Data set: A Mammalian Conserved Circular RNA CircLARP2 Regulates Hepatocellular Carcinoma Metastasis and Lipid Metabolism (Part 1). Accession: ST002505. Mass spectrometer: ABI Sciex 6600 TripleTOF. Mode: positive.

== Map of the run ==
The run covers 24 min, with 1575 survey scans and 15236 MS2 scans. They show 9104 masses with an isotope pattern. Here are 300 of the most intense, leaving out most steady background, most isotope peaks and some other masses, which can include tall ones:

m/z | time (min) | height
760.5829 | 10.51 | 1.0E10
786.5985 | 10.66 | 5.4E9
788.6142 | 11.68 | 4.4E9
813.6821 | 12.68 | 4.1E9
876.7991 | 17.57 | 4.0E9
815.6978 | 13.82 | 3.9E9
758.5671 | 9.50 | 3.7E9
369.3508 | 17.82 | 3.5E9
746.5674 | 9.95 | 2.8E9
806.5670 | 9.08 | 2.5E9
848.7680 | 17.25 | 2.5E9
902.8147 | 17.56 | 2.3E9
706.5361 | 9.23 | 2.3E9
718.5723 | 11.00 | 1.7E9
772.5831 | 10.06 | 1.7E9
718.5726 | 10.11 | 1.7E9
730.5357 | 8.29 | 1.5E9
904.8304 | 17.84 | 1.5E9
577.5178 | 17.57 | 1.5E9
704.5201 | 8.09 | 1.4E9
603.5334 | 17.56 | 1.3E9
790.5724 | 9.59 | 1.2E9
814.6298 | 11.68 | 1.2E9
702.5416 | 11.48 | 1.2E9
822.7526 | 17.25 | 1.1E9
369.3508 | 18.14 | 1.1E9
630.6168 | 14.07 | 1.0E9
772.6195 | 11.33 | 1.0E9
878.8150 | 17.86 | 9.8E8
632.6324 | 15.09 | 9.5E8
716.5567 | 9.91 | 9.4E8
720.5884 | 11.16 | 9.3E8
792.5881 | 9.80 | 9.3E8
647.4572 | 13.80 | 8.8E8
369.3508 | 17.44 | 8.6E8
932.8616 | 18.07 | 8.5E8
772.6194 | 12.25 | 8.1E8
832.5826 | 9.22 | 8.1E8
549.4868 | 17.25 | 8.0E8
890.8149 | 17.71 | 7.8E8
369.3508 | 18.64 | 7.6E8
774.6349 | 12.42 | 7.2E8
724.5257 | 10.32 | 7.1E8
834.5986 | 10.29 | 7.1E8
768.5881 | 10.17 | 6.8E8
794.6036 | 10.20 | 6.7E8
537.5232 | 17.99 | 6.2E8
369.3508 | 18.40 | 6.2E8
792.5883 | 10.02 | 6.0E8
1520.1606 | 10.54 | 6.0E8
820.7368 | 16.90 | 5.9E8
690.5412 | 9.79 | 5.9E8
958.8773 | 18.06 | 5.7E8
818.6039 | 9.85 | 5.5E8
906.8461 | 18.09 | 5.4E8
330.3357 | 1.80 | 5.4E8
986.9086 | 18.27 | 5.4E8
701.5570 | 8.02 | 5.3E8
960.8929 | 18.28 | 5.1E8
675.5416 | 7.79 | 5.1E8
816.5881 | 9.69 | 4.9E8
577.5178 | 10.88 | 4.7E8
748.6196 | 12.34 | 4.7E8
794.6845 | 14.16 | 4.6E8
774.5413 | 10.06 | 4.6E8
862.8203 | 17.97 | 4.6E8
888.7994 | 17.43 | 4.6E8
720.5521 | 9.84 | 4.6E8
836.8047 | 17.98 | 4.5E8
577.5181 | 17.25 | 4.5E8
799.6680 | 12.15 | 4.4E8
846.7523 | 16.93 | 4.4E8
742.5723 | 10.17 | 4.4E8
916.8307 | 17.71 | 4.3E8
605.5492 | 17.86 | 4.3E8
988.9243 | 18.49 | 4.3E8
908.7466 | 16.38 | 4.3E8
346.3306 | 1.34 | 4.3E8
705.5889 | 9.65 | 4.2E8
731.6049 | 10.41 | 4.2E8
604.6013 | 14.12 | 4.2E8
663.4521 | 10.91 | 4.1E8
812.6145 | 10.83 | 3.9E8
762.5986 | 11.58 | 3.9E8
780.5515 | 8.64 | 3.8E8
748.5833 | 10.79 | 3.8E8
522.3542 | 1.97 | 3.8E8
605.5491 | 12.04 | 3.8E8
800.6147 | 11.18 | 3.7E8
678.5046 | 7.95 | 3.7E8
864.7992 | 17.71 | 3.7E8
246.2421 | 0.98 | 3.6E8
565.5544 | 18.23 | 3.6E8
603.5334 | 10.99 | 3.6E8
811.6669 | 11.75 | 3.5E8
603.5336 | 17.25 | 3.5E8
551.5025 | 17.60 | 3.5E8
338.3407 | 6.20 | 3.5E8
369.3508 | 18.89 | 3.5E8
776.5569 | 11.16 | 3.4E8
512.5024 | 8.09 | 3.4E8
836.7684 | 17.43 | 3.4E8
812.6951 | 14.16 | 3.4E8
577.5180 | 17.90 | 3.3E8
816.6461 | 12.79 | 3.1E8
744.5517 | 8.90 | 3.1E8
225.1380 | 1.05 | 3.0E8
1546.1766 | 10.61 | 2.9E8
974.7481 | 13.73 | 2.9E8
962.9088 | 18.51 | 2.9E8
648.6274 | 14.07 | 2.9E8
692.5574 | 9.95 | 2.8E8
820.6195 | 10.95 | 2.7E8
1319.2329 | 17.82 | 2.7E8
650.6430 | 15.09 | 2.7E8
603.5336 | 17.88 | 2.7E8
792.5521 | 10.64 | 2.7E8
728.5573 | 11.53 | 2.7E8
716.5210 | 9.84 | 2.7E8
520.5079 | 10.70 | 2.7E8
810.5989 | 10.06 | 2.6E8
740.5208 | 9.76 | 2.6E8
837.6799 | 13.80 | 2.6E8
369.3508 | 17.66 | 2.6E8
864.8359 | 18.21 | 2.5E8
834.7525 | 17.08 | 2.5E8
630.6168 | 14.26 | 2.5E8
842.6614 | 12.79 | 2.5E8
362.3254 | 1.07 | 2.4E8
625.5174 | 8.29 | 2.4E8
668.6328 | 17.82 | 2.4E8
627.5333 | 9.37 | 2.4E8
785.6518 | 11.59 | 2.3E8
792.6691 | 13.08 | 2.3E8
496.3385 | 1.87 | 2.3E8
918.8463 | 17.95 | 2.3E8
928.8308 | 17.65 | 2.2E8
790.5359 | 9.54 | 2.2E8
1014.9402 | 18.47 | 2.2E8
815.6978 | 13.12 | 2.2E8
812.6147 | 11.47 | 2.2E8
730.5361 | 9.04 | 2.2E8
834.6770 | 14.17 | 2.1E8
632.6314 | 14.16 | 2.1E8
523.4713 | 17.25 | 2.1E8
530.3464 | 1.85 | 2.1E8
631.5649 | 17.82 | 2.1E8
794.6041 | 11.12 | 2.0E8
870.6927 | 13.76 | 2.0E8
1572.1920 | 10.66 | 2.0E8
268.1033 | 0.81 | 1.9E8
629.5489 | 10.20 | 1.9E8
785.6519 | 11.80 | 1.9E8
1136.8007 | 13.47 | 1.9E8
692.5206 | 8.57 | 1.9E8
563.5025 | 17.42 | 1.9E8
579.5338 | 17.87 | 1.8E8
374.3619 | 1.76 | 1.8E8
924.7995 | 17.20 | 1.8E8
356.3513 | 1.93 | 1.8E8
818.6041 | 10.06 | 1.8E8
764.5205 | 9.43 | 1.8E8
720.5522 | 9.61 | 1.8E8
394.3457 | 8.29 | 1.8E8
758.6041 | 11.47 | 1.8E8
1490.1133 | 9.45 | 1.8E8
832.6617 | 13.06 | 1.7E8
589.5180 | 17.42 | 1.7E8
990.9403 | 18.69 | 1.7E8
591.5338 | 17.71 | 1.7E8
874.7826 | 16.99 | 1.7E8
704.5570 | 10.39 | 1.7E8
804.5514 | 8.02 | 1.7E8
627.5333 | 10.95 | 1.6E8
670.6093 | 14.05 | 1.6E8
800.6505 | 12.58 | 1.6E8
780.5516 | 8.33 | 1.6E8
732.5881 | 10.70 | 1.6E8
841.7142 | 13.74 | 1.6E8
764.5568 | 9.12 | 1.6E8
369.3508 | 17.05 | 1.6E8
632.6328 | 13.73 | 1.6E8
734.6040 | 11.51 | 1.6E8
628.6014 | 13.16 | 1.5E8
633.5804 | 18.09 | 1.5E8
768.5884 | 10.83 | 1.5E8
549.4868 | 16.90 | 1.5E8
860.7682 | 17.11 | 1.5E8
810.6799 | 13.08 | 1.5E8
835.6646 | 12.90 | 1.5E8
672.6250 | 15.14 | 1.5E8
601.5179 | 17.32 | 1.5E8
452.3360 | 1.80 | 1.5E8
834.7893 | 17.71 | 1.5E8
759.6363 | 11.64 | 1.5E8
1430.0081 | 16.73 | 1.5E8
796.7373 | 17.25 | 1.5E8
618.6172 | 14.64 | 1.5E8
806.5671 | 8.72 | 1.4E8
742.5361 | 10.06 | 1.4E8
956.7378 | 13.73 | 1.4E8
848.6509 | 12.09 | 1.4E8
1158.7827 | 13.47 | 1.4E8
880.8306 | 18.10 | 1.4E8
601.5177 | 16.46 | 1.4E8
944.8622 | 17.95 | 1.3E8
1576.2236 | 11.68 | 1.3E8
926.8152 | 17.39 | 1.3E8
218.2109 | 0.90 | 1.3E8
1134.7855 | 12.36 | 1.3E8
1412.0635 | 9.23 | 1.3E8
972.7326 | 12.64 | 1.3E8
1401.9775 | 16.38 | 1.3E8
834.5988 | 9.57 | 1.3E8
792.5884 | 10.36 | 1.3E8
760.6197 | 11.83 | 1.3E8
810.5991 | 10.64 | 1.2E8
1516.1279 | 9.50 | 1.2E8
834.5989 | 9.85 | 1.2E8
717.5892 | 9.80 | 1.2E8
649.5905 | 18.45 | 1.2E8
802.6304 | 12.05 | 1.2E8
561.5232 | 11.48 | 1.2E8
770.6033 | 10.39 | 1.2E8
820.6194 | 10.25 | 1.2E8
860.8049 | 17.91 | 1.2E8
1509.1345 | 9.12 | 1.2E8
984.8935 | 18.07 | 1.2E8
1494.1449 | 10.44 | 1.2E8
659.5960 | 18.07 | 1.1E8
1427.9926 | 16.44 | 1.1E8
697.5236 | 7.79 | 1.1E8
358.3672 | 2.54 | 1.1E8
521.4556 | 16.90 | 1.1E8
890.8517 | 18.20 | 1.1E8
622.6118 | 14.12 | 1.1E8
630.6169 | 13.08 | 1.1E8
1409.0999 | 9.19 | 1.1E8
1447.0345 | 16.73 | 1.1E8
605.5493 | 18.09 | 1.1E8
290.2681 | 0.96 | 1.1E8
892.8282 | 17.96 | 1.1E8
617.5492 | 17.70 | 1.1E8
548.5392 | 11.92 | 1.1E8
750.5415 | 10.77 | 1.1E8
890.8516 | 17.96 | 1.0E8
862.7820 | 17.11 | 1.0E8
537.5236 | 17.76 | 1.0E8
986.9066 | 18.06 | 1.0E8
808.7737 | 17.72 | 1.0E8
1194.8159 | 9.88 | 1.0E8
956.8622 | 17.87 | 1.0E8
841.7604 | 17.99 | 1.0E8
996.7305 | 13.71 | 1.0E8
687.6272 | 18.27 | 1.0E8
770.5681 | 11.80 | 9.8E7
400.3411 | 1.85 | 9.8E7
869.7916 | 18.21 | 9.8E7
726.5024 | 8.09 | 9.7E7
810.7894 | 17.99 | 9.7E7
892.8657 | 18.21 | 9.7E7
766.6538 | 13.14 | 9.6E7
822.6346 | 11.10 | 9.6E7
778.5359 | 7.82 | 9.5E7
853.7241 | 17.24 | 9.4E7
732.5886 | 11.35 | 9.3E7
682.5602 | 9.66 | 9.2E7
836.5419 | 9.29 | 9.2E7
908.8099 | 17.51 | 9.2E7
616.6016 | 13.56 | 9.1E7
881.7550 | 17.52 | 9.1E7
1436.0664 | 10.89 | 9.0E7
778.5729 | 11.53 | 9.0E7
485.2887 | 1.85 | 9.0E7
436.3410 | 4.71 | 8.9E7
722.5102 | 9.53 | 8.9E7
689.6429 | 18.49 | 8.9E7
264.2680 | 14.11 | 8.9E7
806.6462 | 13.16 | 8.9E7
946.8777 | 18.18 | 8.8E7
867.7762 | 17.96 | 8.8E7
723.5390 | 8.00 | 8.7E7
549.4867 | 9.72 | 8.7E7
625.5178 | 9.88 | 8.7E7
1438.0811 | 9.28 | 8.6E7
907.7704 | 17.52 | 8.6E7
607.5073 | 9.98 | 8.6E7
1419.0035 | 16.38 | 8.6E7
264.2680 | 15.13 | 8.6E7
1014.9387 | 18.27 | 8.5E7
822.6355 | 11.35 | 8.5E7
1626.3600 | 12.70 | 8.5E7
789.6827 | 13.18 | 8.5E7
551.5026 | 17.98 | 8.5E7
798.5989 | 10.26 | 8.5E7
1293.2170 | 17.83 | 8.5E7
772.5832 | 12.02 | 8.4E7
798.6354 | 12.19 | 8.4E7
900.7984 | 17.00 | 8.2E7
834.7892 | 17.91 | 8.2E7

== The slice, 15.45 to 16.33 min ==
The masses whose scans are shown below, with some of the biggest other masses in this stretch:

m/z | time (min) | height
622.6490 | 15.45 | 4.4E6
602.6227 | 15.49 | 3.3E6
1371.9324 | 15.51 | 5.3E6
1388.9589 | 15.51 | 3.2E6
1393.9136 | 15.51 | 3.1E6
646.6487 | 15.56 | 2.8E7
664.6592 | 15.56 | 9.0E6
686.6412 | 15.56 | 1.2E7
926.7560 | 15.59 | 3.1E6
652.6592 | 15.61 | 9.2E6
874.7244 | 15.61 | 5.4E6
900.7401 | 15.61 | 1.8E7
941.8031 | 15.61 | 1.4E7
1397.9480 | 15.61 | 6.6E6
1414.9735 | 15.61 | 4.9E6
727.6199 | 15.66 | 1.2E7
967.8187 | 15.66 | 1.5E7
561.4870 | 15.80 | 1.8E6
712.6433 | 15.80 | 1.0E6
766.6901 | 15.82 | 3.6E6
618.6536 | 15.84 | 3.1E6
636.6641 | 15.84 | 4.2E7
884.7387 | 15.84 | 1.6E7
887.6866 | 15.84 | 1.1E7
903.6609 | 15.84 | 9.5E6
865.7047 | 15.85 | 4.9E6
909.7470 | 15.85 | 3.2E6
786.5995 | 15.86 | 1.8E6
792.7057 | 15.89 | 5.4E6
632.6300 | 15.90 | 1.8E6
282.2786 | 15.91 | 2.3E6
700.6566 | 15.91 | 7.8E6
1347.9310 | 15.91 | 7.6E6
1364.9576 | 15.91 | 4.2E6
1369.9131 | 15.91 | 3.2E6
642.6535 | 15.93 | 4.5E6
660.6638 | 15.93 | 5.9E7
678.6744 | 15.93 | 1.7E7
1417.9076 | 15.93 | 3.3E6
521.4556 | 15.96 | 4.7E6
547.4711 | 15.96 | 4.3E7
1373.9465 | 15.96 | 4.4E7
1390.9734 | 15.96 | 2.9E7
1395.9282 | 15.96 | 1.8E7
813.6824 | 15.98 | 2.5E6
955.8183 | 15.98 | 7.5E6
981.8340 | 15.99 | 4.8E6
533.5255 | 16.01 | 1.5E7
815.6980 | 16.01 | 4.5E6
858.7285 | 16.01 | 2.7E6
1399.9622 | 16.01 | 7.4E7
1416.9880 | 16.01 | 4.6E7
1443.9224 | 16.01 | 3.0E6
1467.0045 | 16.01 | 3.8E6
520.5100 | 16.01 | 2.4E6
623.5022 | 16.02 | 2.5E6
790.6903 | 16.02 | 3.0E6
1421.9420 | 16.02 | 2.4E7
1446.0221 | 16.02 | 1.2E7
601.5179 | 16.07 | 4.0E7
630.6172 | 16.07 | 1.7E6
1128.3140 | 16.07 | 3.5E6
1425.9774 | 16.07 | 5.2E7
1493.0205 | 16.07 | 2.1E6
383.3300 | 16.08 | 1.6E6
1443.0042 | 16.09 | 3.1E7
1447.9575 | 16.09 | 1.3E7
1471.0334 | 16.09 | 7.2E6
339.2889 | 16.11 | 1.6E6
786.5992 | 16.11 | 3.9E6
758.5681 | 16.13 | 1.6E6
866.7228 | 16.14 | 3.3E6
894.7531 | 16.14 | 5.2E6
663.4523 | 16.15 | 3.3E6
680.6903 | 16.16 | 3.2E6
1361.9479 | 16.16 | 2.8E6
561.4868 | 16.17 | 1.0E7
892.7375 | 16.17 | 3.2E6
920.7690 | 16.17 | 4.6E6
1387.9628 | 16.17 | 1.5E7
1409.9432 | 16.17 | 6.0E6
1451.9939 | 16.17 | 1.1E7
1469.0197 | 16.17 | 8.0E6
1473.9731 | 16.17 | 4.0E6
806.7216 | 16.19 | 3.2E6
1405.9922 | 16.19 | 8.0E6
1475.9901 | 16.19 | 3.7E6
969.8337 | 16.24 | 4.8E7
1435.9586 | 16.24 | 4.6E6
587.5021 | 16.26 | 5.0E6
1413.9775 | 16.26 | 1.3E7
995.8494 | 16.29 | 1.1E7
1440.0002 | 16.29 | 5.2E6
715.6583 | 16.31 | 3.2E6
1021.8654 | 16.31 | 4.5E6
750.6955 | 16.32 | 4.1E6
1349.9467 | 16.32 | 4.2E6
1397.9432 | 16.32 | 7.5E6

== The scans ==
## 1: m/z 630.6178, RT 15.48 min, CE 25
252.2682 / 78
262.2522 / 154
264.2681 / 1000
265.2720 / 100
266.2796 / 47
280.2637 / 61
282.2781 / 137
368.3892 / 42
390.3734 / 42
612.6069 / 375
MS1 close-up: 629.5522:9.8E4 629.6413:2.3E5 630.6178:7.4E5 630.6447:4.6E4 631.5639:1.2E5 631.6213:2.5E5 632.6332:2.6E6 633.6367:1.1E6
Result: Cer 18:1;O2/24:1, C42H81NO3, [M+H-H2O]+; ceramide by its class-specific fragments. Double-bond positions are not determined.

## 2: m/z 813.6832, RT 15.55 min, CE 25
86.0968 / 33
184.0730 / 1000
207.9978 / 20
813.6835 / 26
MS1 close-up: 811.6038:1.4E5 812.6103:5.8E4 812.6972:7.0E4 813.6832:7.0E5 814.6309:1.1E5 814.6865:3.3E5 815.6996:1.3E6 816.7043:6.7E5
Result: Fragments are those of a sphingomyelin. Mass fits SM 42:2;O2, C47H93N2O6P, as [M+H]+.

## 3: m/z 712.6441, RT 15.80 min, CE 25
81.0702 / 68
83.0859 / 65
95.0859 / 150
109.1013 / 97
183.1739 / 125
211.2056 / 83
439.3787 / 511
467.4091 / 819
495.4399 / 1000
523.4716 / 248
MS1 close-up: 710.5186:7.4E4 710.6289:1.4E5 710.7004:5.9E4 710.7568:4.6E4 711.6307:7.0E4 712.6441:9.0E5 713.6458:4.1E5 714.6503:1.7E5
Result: Fragments: 523.4716 C33H63O4+, 495.4399 C31H59O4+, 467.4091 C29H55O4+, 439.3787 C27H51O4+, 183.1739 C12H23O+, 95.0859 C7H11+. Lipid: TG 40:0 (C43H82O6, [M+NH4]+).

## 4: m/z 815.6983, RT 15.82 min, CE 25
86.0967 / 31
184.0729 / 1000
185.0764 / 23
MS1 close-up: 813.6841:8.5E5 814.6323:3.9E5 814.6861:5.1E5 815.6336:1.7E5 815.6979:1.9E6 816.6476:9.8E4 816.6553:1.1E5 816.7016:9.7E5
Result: C47H96N2O6P+; most likely C47H95N2O6P as [M+H]+. No structure assigned. Likely class: Sphingolipids.

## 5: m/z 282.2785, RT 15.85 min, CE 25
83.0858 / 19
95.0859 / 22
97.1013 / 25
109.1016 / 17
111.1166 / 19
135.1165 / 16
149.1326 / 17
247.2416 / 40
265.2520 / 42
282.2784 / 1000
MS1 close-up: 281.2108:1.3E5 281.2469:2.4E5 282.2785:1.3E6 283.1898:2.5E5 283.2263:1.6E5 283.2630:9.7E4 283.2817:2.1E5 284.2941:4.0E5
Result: Tentative: FA 18:1 amide (C18H35NO, [M+H]+). Belongs to fatty acid amide.

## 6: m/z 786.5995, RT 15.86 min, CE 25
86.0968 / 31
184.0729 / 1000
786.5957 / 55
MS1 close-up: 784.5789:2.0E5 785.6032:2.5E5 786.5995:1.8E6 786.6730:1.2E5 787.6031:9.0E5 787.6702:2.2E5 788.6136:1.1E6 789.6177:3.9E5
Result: The ion is C44H85NO8P+. Likely class: Glycerophospholipids.

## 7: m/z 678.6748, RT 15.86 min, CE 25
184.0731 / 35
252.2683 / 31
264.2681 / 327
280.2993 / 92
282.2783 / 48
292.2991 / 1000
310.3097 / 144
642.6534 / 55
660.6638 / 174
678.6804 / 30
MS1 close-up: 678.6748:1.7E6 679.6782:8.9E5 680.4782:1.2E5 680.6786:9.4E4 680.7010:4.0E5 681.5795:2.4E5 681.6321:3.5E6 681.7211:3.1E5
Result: Level 3: Cer 44:1;O2 | C44H87NO3 | [M+H]+.

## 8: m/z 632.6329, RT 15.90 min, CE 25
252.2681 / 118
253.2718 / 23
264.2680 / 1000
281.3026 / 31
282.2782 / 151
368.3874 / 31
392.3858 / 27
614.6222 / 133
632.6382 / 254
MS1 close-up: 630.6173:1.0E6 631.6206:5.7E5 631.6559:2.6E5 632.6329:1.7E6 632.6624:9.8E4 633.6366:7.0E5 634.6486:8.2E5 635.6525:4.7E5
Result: Lipid: Cer 18:1;O2/24:0 (C42H83NO3, [M+H-H2O]+). Double-bond positions are not determined.

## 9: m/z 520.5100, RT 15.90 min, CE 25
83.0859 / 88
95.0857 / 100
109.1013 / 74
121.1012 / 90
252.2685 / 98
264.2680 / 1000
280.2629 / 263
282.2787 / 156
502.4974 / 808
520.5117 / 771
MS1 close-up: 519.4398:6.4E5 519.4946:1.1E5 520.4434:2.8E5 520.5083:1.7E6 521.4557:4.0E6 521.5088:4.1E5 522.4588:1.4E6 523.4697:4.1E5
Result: Lipid: Cer 18:1;O2/16:0 (C34H67NO3, [M+H-H2O]+). Double-bond positions are not determined.

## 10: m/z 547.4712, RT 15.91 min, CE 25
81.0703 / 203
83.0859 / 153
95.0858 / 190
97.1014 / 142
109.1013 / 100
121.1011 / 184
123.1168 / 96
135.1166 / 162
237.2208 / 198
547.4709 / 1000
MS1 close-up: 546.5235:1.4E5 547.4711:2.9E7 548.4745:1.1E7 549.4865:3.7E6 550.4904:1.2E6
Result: The ion is C35H63O4+. Likely class: Glycerolipids.

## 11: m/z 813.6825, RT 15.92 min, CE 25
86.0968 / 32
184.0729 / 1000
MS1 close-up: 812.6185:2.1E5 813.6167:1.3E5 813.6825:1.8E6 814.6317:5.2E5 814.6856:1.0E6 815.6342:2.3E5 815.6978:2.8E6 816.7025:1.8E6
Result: sphingomyelin; SM 42:2;O2; C47H93N2O6P; [M+H]+.

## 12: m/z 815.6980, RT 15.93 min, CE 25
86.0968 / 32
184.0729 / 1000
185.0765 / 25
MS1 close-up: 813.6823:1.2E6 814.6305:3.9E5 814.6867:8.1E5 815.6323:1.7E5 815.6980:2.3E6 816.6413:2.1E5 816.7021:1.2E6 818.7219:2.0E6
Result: C47H96N2O6P+; most likely C47H95N2O6P as [M+H]+. No structure assigned. Likely class: Sphingolipids.

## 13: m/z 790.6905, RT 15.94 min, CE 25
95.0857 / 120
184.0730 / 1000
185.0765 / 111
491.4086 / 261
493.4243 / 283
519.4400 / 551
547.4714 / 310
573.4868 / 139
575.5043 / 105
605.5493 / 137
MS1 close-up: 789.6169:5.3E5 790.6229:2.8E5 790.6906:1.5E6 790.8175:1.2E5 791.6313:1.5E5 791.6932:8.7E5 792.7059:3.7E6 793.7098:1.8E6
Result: [M+NH4]+ of TG 46:3, C49H88O6 (rule-based lipid annotation). Only the total of carbons and double bonds is known.

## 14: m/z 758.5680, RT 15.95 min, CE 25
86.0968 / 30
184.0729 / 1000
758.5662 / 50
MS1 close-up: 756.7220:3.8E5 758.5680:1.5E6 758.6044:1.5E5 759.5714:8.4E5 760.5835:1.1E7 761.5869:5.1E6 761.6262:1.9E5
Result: [M+H]+ of PC 34:2, C42H80NO8P.

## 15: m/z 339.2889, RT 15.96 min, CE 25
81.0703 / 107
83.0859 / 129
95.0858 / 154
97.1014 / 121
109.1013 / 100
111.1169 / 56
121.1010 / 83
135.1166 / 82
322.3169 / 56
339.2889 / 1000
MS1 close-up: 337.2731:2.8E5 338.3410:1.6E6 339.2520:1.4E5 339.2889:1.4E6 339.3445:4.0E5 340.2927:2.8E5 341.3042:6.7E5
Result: The ion is C21H39O3+. Likely class: Glycerolipids. Possibly formed in the source.

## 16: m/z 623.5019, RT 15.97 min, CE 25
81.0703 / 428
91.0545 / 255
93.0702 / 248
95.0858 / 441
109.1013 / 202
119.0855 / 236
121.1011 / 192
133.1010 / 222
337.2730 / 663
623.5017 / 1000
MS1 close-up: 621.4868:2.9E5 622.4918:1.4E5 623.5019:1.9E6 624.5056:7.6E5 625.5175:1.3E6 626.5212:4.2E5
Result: Fragment formulas: 337.2730 C21H37O3+, 95.0858 C7H11+. The ion is C41H67O4+.

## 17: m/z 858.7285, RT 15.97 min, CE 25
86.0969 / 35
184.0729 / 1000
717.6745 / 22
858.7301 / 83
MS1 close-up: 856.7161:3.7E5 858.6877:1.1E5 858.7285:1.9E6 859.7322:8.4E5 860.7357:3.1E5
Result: [M+H]+ of PC O-42:1, C50H100NO7P.

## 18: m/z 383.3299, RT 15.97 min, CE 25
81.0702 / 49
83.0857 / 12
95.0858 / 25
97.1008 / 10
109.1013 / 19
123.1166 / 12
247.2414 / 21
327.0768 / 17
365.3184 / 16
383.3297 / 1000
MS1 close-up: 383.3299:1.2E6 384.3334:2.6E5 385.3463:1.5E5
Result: Fragments: 247.2414 C18H31+, 109.1013 C8H13+, 95.0858 C7H11+, 81.0702 C6H9+. The ion is C27H43O+. Likely class: Steroids and steroid derivatives.
Structure candidates, most likely first:
  3,5-cholestadien-7-one, CC(C)CCCC(C)C1CCC2C3C(=O)C=C4C=CCCC4(C)C3CCC12C as [M+H]+ 15%
  Cholest-4,6-Dien-3-One, CC(C)CCCC(C)C1CCC2C3C=CC4=CC(=O)CCC4(C)C3CCC12C as [M+H]+ 15%
  CC(C)CCCC(C)C1CCC2C3C(C=O)=C4C=CCCC4(C)C3CCC12C as [M+H]+ 4%
  7-Oxocholesterol, CC(C)CCCC(C)C1CCC2C3C(=O)C=C4CC(O)CCC4(C)C3CCC12C as [M+H-H2O]+ 4%
  something else 62%

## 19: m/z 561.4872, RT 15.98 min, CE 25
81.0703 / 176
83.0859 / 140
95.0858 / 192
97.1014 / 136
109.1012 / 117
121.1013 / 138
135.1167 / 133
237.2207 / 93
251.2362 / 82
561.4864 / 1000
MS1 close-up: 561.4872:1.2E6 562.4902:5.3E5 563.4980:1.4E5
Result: The ion is C36H65O4+. Likely class: Glycerolipids.

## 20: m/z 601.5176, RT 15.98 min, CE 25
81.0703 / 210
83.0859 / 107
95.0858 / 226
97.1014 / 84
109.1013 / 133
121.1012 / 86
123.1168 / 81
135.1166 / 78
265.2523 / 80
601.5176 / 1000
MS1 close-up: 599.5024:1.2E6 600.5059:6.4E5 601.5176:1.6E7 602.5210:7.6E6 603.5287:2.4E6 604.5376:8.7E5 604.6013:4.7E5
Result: The ion is C39H69O4+. Likely class: Glycerolipids.

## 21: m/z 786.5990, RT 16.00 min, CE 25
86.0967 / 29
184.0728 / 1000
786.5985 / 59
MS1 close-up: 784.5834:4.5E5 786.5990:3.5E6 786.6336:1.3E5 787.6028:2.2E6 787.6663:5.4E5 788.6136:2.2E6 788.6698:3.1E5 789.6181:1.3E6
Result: The ion is C44H85NO8P+.

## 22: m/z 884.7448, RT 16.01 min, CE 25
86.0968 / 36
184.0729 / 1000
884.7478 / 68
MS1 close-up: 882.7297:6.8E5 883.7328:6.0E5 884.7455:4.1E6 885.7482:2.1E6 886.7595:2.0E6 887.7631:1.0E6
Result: C52H103NO7P+; most likely C52H102NO7P as [M+H]+. No structure assigned.

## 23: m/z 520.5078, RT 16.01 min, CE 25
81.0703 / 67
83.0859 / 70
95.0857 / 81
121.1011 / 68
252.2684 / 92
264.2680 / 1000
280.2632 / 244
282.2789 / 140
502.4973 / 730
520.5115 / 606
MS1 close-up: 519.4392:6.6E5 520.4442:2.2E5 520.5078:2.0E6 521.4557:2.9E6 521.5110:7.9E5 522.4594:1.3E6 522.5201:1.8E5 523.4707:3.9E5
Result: Cer 18:1;O2/16:0, C34H67NO3, [M+H-H2O]+; ceramide by its class-specific fragments.

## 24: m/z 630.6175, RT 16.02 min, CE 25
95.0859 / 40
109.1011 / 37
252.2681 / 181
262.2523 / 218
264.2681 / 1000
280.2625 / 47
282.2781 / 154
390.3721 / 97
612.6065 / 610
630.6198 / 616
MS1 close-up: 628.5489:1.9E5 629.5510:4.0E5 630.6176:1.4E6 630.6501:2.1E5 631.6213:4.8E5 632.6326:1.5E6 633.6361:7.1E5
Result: Fragments are those of a ceramide. Mass fits Cer 18:1;O2/24:1, C42H81NO3, as [M+H-H2O]+.

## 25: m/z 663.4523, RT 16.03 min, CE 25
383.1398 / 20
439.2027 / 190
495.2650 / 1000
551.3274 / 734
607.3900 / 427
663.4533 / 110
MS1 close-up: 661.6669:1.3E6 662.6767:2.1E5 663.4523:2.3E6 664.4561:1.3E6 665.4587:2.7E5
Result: [M+H]+, C42H63O4P, CC(C)(C)c1ccc(OP(=O)(Oc2ccc(C(C)(C)C)cc2C(C)(C)C)Oc2ccc(C(C)(C)C)cc2C(C)(C)C)c(C(C)(C)C)c1, Tris(2,4-di-tert-butylphenyl)phosphate [level 2]

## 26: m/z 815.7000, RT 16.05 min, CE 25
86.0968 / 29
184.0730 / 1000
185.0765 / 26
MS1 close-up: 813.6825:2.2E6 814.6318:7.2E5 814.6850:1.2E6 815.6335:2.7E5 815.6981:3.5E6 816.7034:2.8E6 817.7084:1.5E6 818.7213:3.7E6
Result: [M+H]+ of SM 42:1;O2, C47H95N2O6P.

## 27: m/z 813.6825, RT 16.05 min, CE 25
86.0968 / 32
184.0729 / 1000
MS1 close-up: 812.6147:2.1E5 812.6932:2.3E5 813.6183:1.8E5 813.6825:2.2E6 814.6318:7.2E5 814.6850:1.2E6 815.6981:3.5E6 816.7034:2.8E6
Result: C47H94N2O6P+; most likely C47H93N2O6P as [M+H]+. No structure assigned. Likely class: Sphingolipids.

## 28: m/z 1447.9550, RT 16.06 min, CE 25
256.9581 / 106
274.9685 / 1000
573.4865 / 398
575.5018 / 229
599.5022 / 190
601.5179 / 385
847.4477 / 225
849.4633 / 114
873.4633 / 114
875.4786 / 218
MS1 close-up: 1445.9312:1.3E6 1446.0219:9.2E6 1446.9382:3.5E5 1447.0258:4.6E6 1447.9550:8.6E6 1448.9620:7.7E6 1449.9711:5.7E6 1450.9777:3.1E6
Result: Tentative composition C79H142NaO17P2+. Some main peaks are unassigned, so the spectrum may be mixed.

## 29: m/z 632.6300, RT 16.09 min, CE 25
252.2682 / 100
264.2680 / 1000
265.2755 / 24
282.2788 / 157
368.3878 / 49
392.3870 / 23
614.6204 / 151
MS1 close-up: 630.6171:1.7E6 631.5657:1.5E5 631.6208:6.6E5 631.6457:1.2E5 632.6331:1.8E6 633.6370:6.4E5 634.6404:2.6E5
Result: Neutral losses: H2O to 614.6204. Assigned ions: 282.2788 C18H36NO+, 264.2680 C18H34N+. Tentatively the lipid Cer 42:1;O2 (C42H83NO3, [M+H-H2O]+).

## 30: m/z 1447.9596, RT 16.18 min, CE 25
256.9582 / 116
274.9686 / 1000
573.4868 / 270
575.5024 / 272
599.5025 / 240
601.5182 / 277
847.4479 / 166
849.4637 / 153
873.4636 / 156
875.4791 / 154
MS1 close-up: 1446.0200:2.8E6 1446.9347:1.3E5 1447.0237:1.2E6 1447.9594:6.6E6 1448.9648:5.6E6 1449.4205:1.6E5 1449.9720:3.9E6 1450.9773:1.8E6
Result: Tentative composition C79H142NaO17P2+. Some main peaks are unassigned, so the spectrum may be mixed.

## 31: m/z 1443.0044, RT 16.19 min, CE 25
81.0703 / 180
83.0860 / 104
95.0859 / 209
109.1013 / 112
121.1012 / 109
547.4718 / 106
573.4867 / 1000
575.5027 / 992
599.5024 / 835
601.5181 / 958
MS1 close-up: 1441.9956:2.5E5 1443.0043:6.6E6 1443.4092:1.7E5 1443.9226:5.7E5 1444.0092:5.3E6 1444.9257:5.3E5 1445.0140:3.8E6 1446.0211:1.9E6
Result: Elutes with scan 28, and the two masses fit one molecule, C79H142O17P2, as [M+Na]+ there and [M+NH4]+ here. So this ion is probably C79H146NO17P2+.

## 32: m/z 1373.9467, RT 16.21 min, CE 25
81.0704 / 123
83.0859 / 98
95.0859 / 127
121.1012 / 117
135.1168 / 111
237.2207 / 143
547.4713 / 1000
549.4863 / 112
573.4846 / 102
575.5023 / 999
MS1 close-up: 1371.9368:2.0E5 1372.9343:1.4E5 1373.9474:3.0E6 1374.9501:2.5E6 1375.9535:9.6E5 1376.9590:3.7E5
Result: The ion is C75H139O17P2+. Some main peaks are unassigned, so the spectrum may be mixed.

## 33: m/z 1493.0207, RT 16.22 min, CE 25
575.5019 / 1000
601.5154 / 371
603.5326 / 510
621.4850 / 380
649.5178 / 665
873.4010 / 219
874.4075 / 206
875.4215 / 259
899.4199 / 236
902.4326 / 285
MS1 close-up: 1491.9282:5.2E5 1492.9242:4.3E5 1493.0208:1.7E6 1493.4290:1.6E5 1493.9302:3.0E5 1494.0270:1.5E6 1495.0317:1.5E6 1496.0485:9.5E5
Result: Tentative composition C83H148NO17P2+. Another ion of the same compound would help confirm this. Some main peaks are unassigned, so the spectrum may be mixed.

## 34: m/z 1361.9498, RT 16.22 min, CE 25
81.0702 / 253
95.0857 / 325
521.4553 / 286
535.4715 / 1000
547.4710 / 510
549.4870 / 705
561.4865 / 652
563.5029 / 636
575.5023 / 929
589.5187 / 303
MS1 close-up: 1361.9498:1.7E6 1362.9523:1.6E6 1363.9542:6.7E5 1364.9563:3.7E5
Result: Low-mass fragments fit 95.0857 C7H11+, 81.0702 C6H9+.

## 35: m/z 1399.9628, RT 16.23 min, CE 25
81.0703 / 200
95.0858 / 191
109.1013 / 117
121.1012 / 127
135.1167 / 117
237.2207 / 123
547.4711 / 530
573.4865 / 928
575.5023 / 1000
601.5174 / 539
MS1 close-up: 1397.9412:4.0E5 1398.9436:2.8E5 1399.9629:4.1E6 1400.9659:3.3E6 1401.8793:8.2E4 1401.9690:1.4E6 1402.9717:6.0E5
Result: Tentative composition C77H141O17P2+. Some main peaks are unassigned, so the spectrum may be mixed.

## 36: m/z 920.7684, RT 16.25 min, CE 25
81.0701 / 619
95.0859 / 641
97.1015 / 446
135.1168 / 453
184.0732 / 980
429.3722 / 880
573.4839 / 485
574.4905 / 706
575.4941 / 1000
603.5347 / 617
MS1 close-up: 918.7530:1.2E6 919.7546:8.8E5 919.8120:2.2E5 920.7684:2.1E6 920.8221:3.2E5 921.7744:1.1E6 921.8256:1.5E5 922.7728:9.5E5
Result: Low-mass fragments fit 135.1168 C10H15+, 97.1015 C7H13+, 95.0859 C7H11+, 81.0701 C6H9+.

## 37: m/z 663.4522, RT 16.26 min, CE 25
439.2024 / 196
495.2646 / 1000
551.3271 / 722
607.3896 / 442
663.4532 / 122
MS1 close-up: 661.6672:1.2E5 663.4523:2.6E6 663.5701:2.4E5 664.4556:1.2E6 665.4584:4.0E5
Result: [M+H]+ of C42H63O4P; best candidate, uncertain: Tris(2,4-di-tert-butylphenyl)phosphate, CC(C)(C)c1ccc(OP(=O)(Oc2ccc(C(C)(C)C)cc2C(C)(C)C)Oc2ccc(C(C)(C)C)cc2C(C)(C)C)c(C(C)(C)C)c1.

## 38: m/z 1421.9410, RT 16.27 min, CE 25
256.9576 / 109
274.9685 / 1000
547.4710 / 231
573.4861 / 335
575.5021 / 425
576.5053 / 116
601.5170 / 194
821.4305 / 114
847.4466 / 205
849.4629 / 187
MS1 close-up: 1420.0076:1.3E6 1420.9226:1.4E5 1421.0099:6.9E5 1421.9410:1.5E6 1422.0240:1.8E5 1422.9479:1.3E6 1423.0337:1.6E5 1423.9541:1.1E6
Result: Comes out with scan 35, and the two masses fit one molecule, C77H140O17P2, as [M+H]+ there and [M+Na]+ here. The ion is then C77H140NaO17P2+.

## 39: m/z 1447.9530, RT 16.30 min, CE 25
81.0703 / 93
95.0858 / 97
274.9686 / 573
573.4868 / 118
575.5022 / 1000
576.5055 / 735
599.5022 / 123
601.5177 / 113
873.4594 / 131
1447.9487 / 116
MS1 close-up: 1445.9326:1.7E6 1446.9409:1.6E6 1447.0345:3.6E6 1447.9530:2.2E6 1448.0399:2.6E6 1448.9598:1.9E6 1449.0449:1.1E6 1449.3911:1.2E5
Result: Tentative composition C79H142NaO17P2+. Another ion of the same compound would help confirm this. Some main peaks are unassigned, so the spectrum may be mixed. The spectrum may be mixed.

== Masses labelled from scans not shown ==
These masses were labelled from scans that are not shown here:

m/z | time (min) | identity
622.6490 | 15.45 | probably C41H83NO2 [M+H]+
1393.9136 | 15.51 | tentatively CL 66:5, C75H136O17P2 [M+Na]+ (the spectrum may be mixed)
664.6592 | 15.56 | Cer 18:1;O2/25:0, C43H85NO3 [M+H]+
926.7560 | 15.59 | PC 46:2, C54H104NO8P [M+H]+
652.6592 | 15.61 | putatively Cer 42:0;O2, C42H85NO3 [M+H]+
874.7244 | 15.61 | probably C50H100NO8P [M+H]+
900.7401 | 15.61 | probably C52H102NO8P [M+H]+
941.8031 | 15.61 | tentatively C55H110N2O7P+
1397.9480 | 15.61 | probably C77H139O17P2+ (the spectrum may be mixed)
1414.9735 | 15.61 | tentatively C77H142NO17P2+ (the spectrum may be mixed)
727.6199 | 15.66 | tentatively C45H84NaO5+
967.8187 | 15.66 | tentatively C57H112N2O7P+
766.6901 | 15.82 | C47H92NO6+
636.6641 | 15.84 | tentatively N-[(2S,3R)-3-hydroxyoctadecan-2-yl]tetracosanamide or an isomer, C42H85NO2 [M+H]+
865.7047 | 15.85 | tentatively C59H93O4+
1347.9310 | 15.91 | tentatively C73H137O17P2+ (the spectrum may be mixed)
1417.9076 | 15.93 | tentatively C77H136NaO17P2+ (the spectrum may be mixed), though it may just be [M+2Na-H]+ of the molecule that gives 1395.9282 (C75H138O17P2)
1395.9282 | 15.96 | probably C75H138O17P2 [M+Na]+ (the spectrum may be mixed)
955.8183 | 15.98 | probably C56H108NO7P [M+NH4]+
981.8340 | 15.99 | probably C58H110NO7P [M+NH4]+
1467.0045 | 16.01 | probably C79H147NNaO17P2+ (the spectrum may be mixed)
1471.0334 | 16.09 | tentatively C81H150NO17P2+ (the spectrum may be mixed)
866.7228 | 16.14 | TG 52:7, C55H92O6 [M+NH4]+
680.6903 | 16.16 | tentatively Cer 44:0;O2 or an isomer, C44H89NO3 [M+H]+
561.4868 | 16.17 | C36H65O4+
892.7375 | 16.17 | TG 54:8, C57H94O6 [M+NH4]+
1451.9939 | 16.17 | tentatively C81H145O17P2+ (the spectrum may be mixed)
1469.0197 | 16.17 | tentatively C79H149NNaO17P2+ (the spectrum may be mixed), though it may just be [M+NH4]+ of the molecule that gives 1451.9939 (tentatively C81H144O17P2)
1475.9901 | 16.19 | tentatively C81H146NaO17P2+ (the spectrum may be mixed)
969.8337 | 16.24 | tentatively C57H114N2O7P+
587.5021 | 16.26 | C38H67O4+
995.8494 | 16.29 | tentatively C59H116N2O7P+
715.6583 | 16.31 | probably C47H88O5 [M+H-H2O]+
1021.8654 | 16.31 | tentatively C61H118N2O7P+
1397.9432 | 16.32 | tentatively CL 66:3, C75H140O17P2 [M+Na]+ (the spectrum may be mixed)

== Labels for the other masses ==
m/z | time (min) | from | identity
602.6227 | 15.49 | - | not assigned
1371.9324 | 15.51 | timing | probably [M+H]+ of the molecule that gives 1393.9136 (tentatively CL 66:5)
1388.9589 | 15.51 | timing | probably [M+NH4]+ of the molecule that gives 1393.9136 (tentatively CL 66:5)
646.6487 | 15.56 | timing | probably [M+H-H2O]+ of the molecule that gives 664.6592 (Cer 18:1;O2/25:0)
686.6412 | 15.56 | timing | probably [M+Na]+ of the molecule that gives 664.6592 (Cer 18:1;O2/25:0)
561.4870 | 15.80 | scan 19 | C36H65O4+
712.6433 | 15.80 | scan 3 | TG 40:0, C43H82O6 [M+NH4]+
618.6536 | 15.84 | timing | probably [M+H-H2O]+ of the molecule that gives 636.6641 (C42H85NO2)
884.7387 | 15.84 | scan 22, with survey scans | probably an isotope peak of 882.7313, and not the ion that its scan alone suggests
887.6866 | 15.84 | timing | probably [M+Na]+ of the molecule that gives 865.7047 (tentatively C59H92O4)
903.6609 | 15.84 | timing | probably [M+K]+ of the molecule that gives 865.7047 (tentatively C59H92O4)
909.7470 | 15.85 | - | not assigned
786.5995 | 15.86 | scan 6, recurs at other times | C44H85NO8P+ (perhaps background, or a peak's tail)
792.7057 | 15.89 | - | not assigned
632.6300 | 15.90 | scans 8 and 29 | Cer 18:1;O2/24:0, C42H83NO3 [M+H-H2O]+
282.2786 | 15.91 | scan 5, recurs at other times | tentatively FA 18:1 amide or an isomer, C18H35NO [M+H]+, usually a lab contaminant (perhaps background, or a peak's tail)
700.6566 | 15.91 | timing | probably [M+Na]+ of the molecule that gives 678.6744 (Cer 44:1;O2)
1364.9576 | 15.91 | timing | probably [M+NH4]+ of the molecule that gives 1347.9310 (tentatively C73H136O17P2)
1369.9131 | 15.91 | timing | probably [M+Na]+ of the molecule that gives 1347.9310 (tentatively C73H136O17P2)
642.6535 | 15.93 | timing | probably [M+H-2H2O]+ of the molecule that gives 678.6744 (Cer 44:1;O2)
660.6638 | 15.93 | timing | probably [M+H-H2O]+ of the molecule that gives 678.6744 (Cer 44:1;O2)
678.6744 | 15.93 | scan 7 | Cer 44:1;O2, C44H87NO3 [M+H]+
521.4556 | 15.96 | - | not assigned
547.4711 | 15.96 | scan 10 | C35H63O4+
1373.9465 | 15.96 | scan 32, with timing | probably [M+H]+ of the molecule that gives 1395.9282 (C75H138O17P2)
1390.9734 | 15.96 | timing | probably [M+NH4]+ of the molecule that gives 1395.9282 (C75H138O17P2)
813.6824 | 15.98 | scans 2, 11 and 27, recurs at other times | SM 42:2;O2, C47H93N2O6P [M+H]+ (perhaps background, or a peak's tail)
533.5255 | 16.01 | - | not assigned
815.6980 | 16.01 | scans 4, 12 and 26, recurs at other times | SM 42:1;O2, C47H95N2O6P [M+H]+ (perhaps background, or a peak's tail)
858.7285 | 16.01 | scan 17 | PC O-42:1, C50H100NO7P [M+H]+
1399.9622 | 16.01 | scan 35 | tentatively C77H141O17P2+ (the spectrum may be mixed), which with 1421.9420, 1416.9880 and 1443.9224 fits [M+H]+ of C77H140O17P2
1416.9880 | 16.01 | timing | probably [M+NH4]+ of the molecule that gives 1399.9622 (tentatively C77H140O17P2)
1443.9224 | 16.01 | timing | probably [M+2Na-H]+ of the molecule that gives 1399.9622 (tentatively C77H140O17P2)
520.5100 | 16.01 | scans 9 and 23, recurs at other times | Cer 18:1;O2/16:0, C34H67NO3 [M+H-H2O]+ (perhaps background, or a peak's tail)
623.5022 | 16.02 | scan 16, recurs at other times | C41H67O4+ (perhaps background, or a peak's tail)
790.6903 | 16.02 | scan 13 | TG 46:3, C49H88O6 [M+NH4]+
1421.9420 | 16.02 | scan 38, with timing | probably [M+Na]+ of the molecule that gives 1399.9622 (tentatively C77H140O17P2)
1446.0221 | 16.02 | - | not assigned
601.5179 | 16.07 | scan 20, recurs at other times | C39H69O4+ (perhaps background, or a peak's tail)
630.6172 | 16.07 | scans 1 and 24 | Cer 18:1;O2/24:1, C42H81NO3 [M+H-H2O]+
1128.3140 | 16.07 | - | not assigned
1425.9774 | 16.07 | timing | probably [M+H]+ of the molecule that gives 1443.0042 (C79H142O17P2)
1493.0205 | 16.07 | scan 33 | tentatively C83H148NO17P2+ (the spectrum may be mixed)
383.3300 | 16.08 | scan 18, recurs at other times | C27H43O+ (perhaps background, or a peak's tail)
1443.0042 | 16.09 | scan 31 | probably C79H146NO17P2+ (the spectrum may be mixed), which with 1425.9774 and 1447.9575 fits [M+NH4]+ of C79H142O17P2
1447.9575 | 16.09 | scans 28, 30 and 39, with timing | probably [M+Na]+ of the molecule that gives 1443.0042 (C79H142O17P2)
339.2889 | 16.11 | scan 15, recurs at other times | C21H39O3+ (perhaps background, or a peak's tail)
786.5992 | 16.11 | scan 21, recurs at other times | C44H85NO8P+ (perhaps background, or a peak's tail)
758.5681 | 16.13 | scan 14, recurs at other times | PC 34:2, C42H80NO8P [M+H]+ (perhaps background, or a peak's tail)
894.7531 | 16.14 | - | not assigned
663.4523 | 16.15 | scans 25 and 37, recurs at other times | putatively Tris(2,4-di-tert-butylphenyl)phosphate, C42H63O4P [M+H]+, usually a lab contaminant (perhaps background, or a peak's tail)
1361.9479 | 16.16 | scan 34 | not assigned
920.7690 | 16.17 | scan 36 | not assigned
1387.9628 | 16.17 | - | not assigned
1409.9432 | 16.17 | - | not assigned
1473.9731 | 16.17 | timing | probably [M+Na]+ of the molecule that gives 1451.9939 (tentatively C81H144O17P2)
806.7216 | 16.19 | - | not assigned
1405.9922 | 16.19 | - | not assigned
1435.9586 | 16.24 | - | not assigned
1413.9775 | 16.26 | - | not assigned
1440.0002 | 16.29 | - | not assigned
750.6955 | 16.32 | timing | probably [M+NH4]+ of the molecule that gives 715.6583 (C47H88O5)
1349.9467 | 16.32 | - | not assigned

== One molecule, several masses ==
- At 15.51 min, 3 masses probably come from one molecule, tentatively CL 66:5 (C75H136O17P2): 1393.9136 [M+Na]+, 1371.9324 [M+H]+ and 1388.9589 [M+NH4]+.
- At 15.56 min, 3 masses probably come from one molecule, Cer 18:1;O2/25:0 (C43H85NO3): 664.6592 [M+H]+, 686.6412 [M+Na]+ and 646.6487 [M+H-H2O]+.
- At 15.84 min, 2 masses probably come from one molecule, tentatively N-[(2S,3R)-3-hydroxyoctadecan-2-yl]tetracosanamide or an isomer (C42H85NO2): 636.6641 [M+H]+ and 618.6536 [M+H-H2O]+.
- At 15.85 min, 3 masses probably come from one molecule, C59H92O4: 865.7047 [M+H]+, 887.6866 [M+Na]+ and 903.6609 [M+K]+.
- At 15.91 min, 3 masses probably come from one molecule, C73H136O17P2: 1347.9310 [M+H]+, 1369.9131 [M+Na]+ and 1364.9576 [M+NH4]+.
- At 15.93 min, 4 masses probably come from one molecule, Cer 44:1;O2 (C44H87NO3): 678.6744 [M+H]+, 700.6566 [M+Na]+, 660.6638 [M+H-H2O]+ and 642.6535 [M+H-2H2O]+.
- At 15.96 min, 3 masses probably come from one molecule, C75H138O17P2: 1395.9282 [M+Na]+, 1373.9465 [M+H]+ and 1390.9734 [M+NH4]+.
- At 16.01 min, 4 masses probably come from one molecule, C77H140O17P2: 1399.9622 [M+H]+, 1421.9420 [M+Na]+, 1416.9880 [M+NH4]+ and 1443.9224 [M+2Na-H]+.
- At 16.09 min, 3 masses probably come from one molecule, C79H142O17P2: 1443.0042 [M+NH4]+, 1425.9774 [M+H]+ and 1447.9575 [M+Na]+.
- At 16.17 min, 2 masses probably come from one molecule, C81H144O17P2: 1451.9939 [M+H]+ and 1473.9731 [M+Na]+.
- At 16.31 min, 2 masses probably come from one molecule, C47H88O5: 715.6583 [M+H-H2O]+ and 750.6955 [M+NH4]+.